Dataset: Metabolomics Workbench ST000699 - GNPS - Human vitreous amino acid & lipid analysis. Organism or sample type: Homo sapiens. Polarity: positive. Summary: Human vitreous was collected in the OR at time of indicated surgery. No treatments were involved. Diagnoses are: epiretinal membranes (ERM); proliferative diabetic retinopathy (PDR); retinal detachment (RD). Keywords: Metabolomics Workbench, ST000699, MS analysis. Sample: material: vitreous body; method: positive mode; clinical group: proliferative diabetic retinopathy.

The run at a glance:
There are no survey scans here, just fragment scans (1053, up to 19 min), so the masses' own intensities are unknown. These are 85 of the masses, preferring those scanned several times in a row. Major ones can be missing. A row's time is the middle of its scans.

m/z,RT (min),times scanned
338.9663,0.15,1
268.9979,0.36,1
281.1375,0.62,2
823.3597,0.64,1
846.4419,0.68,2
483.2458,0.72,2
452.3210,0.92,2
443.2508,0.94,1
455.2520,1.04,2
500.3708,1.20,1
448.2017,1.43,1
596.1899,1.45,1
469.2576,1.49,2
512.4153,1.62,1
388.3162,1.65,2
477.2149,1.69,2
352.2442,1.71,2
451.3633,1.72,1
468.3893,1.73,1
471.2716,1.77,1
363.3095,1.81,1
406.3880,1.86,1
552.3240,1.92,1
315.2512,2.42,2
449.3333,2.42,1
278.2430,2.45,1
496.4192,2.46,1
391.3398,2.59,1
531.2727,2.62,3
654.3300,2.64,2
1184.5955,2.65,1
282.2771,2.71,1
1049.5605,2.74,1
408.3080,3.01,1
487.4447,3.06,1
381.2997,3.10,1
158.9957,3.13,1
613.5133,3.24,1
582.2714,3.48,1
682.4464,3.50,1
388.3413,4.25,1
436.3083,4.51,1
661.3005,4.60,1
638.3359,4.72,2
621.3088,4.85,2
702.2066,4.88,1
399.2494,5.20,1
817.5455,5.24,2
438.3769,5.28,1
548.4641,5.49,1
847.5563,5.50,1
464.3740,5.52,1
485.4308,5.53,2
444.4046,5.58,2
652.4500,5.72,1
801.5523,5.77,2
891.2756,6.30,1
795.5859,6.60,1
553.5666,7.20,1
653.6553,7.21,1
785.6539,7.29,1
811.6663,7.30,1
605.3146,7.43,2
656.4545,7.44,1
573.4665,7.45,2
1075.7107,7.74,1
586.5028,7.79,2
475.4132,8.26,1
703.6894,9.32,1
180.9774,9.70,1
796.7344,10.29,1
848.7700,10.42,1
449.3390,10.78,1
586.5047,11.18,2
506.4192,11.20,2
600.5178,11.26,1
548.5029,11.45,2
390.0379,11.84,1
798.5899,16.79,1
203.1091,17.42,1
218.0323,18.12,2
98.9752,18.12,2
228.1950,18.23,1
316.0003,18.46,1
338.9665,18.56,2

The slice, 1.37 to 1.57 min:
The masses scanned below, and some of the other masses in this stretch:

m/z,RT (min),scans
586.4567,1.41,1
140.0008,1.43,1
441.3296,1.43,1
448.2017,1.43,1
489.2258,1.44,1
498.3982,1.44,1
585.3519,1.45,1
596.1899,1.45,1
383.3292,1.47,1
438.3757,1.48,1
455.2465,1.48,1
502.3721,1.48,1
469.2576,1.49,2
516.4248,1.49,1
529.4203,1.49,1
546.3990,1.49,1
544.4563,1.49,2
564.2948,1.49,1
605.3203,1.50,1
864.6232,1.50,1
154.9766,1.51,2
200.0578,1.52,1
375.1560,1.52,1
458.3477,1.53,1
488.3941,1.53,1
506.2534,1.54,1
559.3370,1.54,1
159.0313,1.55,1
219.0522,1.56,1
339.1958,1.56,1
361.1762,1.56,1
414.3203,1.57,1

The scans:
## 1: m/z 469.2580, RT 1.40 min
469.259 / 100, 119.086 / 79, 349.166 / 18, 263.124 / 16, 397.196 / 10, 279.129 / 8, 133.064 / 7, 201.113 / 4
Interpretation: Ion formula probably C28H37O6+. This scan alone may not settle the call.
Assigned peaks:
119.086 = C9H11+
133.064 = C9H9O+
201.113 = C10H17O4+
349.166 = C19H25O6+
469.259 = C28H37O6+ (precursor)

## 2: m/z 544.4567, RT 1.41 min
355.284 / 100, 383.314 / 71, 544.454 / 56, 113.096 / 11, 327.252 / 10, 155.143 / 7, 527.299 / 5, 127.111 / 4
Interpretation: Likely formula C31H58O6 ([M+NH4]+, ion C31H62NO6+). Likely class: Glycerolipids.
Assigned peaks:
113.096 = C7H13O+
127.111 = C8H15O+
155.143 = C10H19O+
327.252 = C19H35O4+
355.284 = C21H39O4+
383.314 = C23H43O4+
544.454 = C31H62NO6+ (precursor)

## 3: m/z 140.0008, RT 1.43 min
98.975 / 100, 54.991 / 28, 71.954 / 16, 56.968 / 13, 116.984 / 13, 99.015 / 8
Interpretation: Reads as inorganic or metal-containing ion.

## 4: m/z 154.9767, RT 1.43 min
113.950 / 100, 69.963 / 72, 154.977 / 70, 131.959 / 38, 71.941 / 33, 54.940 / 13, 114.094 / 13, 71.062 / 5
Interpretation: Reads as inorganic or metal-containing ion.

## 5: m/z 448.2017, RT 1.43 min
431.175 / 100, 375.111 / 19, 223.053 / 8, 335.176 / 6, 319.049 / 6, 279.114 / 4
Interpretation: Mass differences fit NH3 to 431.175. No formula scored well. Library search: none.

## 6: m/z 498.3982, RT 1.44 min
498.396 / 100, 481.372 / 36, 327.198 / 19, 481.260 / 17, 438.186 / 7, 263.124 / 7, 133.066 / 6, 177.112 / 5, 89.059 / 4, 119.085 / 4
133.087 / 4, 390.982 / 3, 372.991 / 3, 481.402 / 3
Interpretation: Mass differences fit NH3 to 481.372. Fragments with one fitting formula: 119.085 C9H11+, 89.059 C4H9O2+. No formula scored well. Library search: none.

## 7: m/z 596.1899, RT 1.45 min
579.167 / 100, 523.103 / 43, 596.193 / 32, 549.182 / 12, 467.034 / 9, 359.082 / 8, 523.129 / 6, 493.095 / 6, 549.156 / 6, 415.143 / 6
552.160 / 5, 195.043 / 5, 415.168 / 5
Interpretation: Mass differences fit NH3 to 579.167. No formula scored well. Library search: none.

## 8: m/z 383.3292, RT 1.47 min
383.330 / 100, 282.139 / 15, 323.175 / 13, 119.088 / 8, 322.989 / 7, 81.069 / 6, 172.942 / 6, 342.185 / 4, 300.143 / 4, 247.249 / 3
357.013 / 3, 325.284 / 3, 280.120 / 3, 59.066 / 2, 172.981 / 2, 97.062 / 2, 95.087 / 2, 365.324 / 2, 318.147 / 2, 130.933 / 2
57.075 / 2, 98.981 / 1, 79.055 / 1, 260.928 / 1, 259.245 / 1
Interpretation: Ion formula probably C27H43O+. The call may need more than this one scan.

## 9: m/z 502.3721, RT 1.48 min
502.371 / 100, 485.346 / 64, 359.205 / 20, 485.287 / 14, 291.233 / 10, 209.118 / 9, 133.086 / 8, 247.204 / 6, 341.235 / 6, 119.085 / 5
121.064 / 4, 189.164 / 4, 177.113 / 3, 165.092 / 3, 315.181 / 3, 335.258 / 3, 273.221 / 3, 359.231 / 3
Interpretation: Likely formula C27H48O7 ([M+NH4]+, ion C27H52NO7+). Likely class: Benzene and substituted derivatives.
Ranked candidates for C27H48O7 [M+NH4]+:
CCCCCCC(C)(C)c1ccc(OCCOCCOCCOCCOCCOCCO)cc1 0.13
CCCCCCCCCc1ccc(OCCOCCOCCOCCOCCOCCO)cc1 0.12
none of these 0.75
Assigned peaks:
119.085 = C9H11+
121.064 = C8H9O+
165.092 = C10H13O2+
189.164 = C14H21+
209.118 = C12H17O3+
273.221 = C19H29O+
315.181 = C16H27O6+
341.235 = C19H33O5+
359.205 = C18H31O7+
485.346 = C27H49O7+
502.371 = C27H52NO7+ (precursor)

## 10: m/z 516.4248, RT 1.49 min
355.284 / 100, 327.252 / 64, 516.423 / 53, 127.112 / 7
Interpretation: Likely formula C29H54O6 ([M+NH4]+, ion C29H58NO6+). Likely class: Glycerolipids.
Assigned peaks:
127.112 = C8H15O+
327.252 = C19H35O4+
355.284 = C21H39O4+
516.423 = C29H58NO6+ (precursor)

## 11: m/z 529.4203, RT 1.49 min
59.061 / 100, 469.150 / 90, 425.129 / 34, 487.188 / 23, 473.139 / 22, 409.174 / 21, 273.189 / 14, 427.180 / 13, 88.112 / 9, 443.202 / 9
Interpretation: Ion formula C29H57N2O6+; adduct and structure open. This ion alone may not settle the call.

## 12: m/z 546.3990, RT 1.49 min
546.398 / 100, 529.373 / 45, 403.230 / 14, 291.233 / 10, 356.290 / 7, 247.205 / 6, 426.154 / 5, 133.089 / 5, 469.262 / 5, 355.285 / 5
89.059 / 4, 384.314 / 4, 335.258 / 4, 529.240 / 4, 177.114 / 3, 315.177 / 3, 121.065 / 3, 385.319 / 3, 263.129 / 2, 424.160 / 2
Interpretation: Likely formula C29H52O8 ([M+NH4]+, ion C29H56NO8+). Likely class: Benzene and substituted derivatives. This scan alone may not settle the call.
Ranked candidates for C29H52O8 [M+NH4]+:
CCCCCCC(C)(C)c1ccc(OCCOCCOCCOCCOCCOCCOCCO)cc1 0.28
CCCCCCCCCc1ccc(OCCOCCOCCOCCOCCOCCOCCO)cc1 0.13
CCC(C)CCC(CC)c1ccc(OCCOCCOCCOCCOCCOCCOCCO)cc1 0.04
CC(C)CCCCCCc1ccc(OCCOCCOCCOCCOCCOCCOCCO)cc1 0.04
none of these 0.51
Assigned peaks:
121.065 = C8H9O+
247.205 = C17H27O+
263.129 = C15H19O4+
291.233 = C19H31O2+
355.285 = C21H39O4+
529.373 = C29H53O8+
546.398 = C29H56NO8+ (precursor)

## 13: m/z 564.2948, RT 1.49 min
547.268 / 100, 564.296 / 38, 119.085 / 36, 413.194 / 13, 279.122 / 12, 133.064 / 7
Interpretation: Ion formula probably C33H42NO7+.
Assigned peaks:
119.085 = C9H11+
133.064 = C9H9O+
279.122 = C15H19O5+
413.194 = C24H29O6+
547.268 = C33H39O7+
564.296 = C33H42NO7+ (precursor)

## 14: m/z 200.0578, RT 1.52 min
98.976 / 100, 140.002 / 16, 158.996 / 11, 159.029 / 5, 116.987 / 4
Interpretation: Likely calcium adduct ion: CaC7H14NO3+.

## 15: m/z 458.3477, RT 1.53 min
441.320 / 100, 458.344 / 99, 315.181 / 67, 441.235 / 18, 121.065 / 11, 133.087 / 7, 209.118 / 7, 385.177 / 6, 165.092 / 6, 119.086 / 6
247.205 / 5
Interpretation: Mass differences fit NH3 to 441.320. Formula candidates: C25H48NO6+ 0.87. Top candidate: [M+NH4]+ of C25H44O6. If C25H48NO6+: fragments: 441.320 C25H45O6+, 315.181 C16H27O6+, 247.205 C17H27O+, 209.118 C12H17O3+, 165.092 C10H13O2+, 121.065 C8H9O+, 119.086 C9H11+. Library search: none.

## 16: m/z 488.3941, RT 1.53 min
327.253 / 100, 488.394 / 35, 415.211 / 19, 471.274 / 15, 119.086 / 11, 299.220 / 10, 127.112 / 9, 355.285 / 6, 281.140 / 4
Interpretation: Ion formula probably C27H54NO6+.
Assigned peaks:
119.086 = C9H11+
127.112 = C8H15O+
327.253 = C19H35O4+
355.285 = C21H39O4+
488.394 = C27H54NO6+ (precursor)

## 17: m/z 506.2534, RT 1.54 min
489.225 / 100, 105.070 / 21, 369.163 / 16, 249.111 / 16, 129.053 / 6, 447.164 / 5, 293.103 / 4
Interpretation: Ion formula probably C30H36NO6+.
Assigned peaks:
105.070 = C8H9+
249.111 = C14H17O4+
293.103 = C15H17O6+
489.225 = C30H33O6+

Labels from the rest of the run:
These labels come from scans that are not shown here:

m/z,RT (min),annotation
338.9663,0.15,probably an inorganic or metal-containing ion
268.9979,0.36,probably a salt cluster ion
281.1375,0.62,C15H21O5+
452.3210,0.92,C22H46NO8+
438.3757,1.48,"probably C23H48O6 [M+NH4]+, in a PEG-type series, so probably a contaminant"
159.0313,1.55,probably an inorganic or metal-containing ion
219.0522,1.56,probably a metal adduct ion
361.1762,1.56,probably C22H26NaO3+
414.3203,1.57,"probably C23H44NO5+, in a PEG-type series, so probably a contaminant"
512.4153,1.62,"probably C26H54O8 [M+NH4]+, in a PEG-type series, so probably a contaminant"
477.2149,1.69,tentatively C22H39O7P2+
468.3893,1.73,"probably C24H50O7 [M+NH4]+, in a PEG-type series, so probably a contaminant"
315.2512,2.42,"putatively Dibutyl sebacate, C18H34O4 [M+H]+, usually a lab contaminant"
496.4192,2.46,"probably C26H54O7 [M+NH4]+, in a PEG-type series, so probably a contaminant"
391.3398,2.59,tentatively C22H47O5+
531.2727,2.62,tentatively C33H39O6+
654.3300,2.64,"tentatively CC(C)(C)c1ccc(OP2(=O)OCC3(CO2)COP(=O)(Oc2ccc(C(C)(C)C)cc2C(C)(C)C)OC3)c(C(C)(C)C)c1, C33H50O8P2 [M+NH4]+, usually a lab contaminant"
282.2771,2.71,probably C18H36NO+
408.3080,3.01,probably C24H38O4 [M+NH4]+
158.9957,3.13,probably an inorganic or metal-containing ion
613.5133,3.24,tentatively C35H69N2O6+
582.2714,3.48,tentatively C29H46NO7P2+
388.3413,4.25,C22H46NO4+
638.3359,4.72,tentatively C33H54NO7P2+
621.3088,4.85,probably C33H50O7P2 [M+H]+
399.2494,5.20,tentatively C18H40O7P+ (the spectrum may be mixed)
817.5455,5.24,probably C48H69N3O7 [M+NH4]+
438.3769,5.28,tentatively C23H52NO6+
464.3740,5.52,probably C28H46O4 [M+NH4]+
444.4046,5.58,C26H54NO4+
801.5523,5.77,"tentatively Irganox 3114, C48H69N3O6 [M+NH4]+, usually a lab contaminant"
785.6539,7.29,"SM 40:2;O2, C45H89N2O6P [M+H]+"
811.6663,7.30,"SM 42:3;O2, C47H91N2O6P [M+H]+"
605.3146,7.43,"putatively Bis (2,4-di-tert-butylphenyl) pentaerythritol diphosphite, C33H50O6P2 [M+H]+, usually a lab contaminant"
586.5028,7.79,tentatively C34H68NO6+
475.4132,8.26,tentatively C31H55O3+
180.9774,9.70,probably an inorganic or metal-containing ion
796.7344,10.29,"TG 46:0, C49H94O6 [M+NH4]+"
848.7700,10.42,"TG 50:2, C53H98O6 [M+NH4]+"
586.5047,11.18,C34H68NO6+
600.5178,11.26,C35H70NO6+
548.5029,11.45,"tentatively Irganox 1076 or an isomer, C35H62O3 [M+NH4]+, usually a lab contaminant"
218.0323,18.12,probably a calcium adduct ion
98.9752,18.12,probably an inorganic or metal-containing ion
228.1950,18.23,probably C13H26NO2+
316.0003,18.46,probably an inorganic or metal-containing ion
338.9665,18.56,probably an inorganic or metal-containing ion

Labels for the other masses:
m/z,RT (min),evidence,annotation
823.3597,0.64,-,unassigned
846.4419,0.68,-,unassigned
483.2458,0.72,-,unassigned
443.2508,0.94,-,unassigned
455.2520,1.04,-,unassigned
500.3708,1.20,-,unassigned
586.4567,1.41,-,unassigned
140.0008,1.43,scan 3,probably an inorganic or metal-containing ion
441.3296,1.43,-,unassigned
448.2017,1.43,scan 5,unassigned
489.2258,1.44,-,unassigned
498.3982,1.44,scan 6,unassigned
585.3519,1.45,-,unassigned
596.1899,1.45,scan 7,unassigned
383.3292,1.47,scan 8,tentatively C27H43O+
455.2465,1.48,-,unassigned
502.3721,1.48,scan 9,"probably C27H48O7 [M+NH4]+, in a PEG-type series, so probably a contaminant"
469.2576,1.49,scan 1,tentatively C28H37O6+
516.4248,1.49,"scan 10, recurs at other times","probably C29H54O6 [M+NH4]+ (perhaps background, or a peak's tail)"
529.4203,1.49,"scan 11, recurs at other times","probably C29H57N2O6+ (perhaps background, or a peak's tail)"
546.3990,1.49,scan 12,"probably C29H52O8 [M+NH4]+, in a PEG-type series, so probably a contaminant"
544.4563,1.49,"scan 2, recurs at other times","probably C31H58O6 [M+NH4]+ (perhaps background, or a peak's tail)"
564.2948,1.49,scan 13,tentatively C33H42NO7+
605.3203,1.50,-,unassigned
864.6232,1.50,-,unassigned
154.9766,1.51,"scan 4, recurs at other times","probably an inorganic or metal-containing ion (perhaps background, or a peak's tail)"
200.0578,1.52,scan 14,probably a calcium adduct ion
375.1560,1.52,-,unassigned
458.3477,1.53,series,"likely an ethoxylated polymer, one of a series with steps of C2H4O"
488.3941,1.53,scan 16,tentatively C27H54NO6+
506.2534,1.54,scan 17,tentatively C30H36NO6+
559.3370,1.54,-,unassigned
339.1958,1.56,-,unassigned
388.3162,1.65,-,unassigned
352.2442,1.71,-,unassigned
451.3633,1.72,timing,"probably [M+H]+ of the molecule that gives 468.3893 (C24H50O7), in a PEG-type series, so probably a contaminant"
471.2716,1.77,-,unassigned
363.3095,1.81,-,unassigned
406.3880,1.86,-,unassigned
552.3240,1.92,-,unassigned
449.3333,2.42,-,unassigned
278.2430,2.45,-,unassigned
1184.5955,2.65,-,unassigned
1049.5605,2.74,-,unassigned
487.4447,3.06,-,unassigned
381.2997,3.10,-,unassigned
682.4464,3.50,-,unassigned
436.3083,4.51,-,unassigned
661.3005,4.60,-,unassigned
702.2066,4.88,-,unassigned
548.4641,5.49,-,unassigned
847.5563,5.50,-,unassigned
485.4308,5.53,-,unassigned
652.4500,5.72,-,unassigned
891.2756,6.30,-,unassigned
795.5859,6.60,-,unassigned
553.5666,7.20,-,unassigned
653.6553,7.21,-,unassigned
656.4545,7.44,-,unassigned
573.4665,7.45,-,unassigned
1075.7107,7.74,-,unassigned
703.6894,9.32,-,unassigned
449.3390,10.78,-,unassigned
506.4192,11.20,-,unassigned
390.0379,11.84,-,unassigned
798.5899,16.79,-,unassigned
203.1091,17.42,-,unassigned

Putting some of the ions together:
- At 1.73 min, 2 masses probably come from one molecule, C24H50O7, in a PEG-type series, so probably a contaminant: 468.3893 [M+NH4]+ and 451.3633 [M+H]+.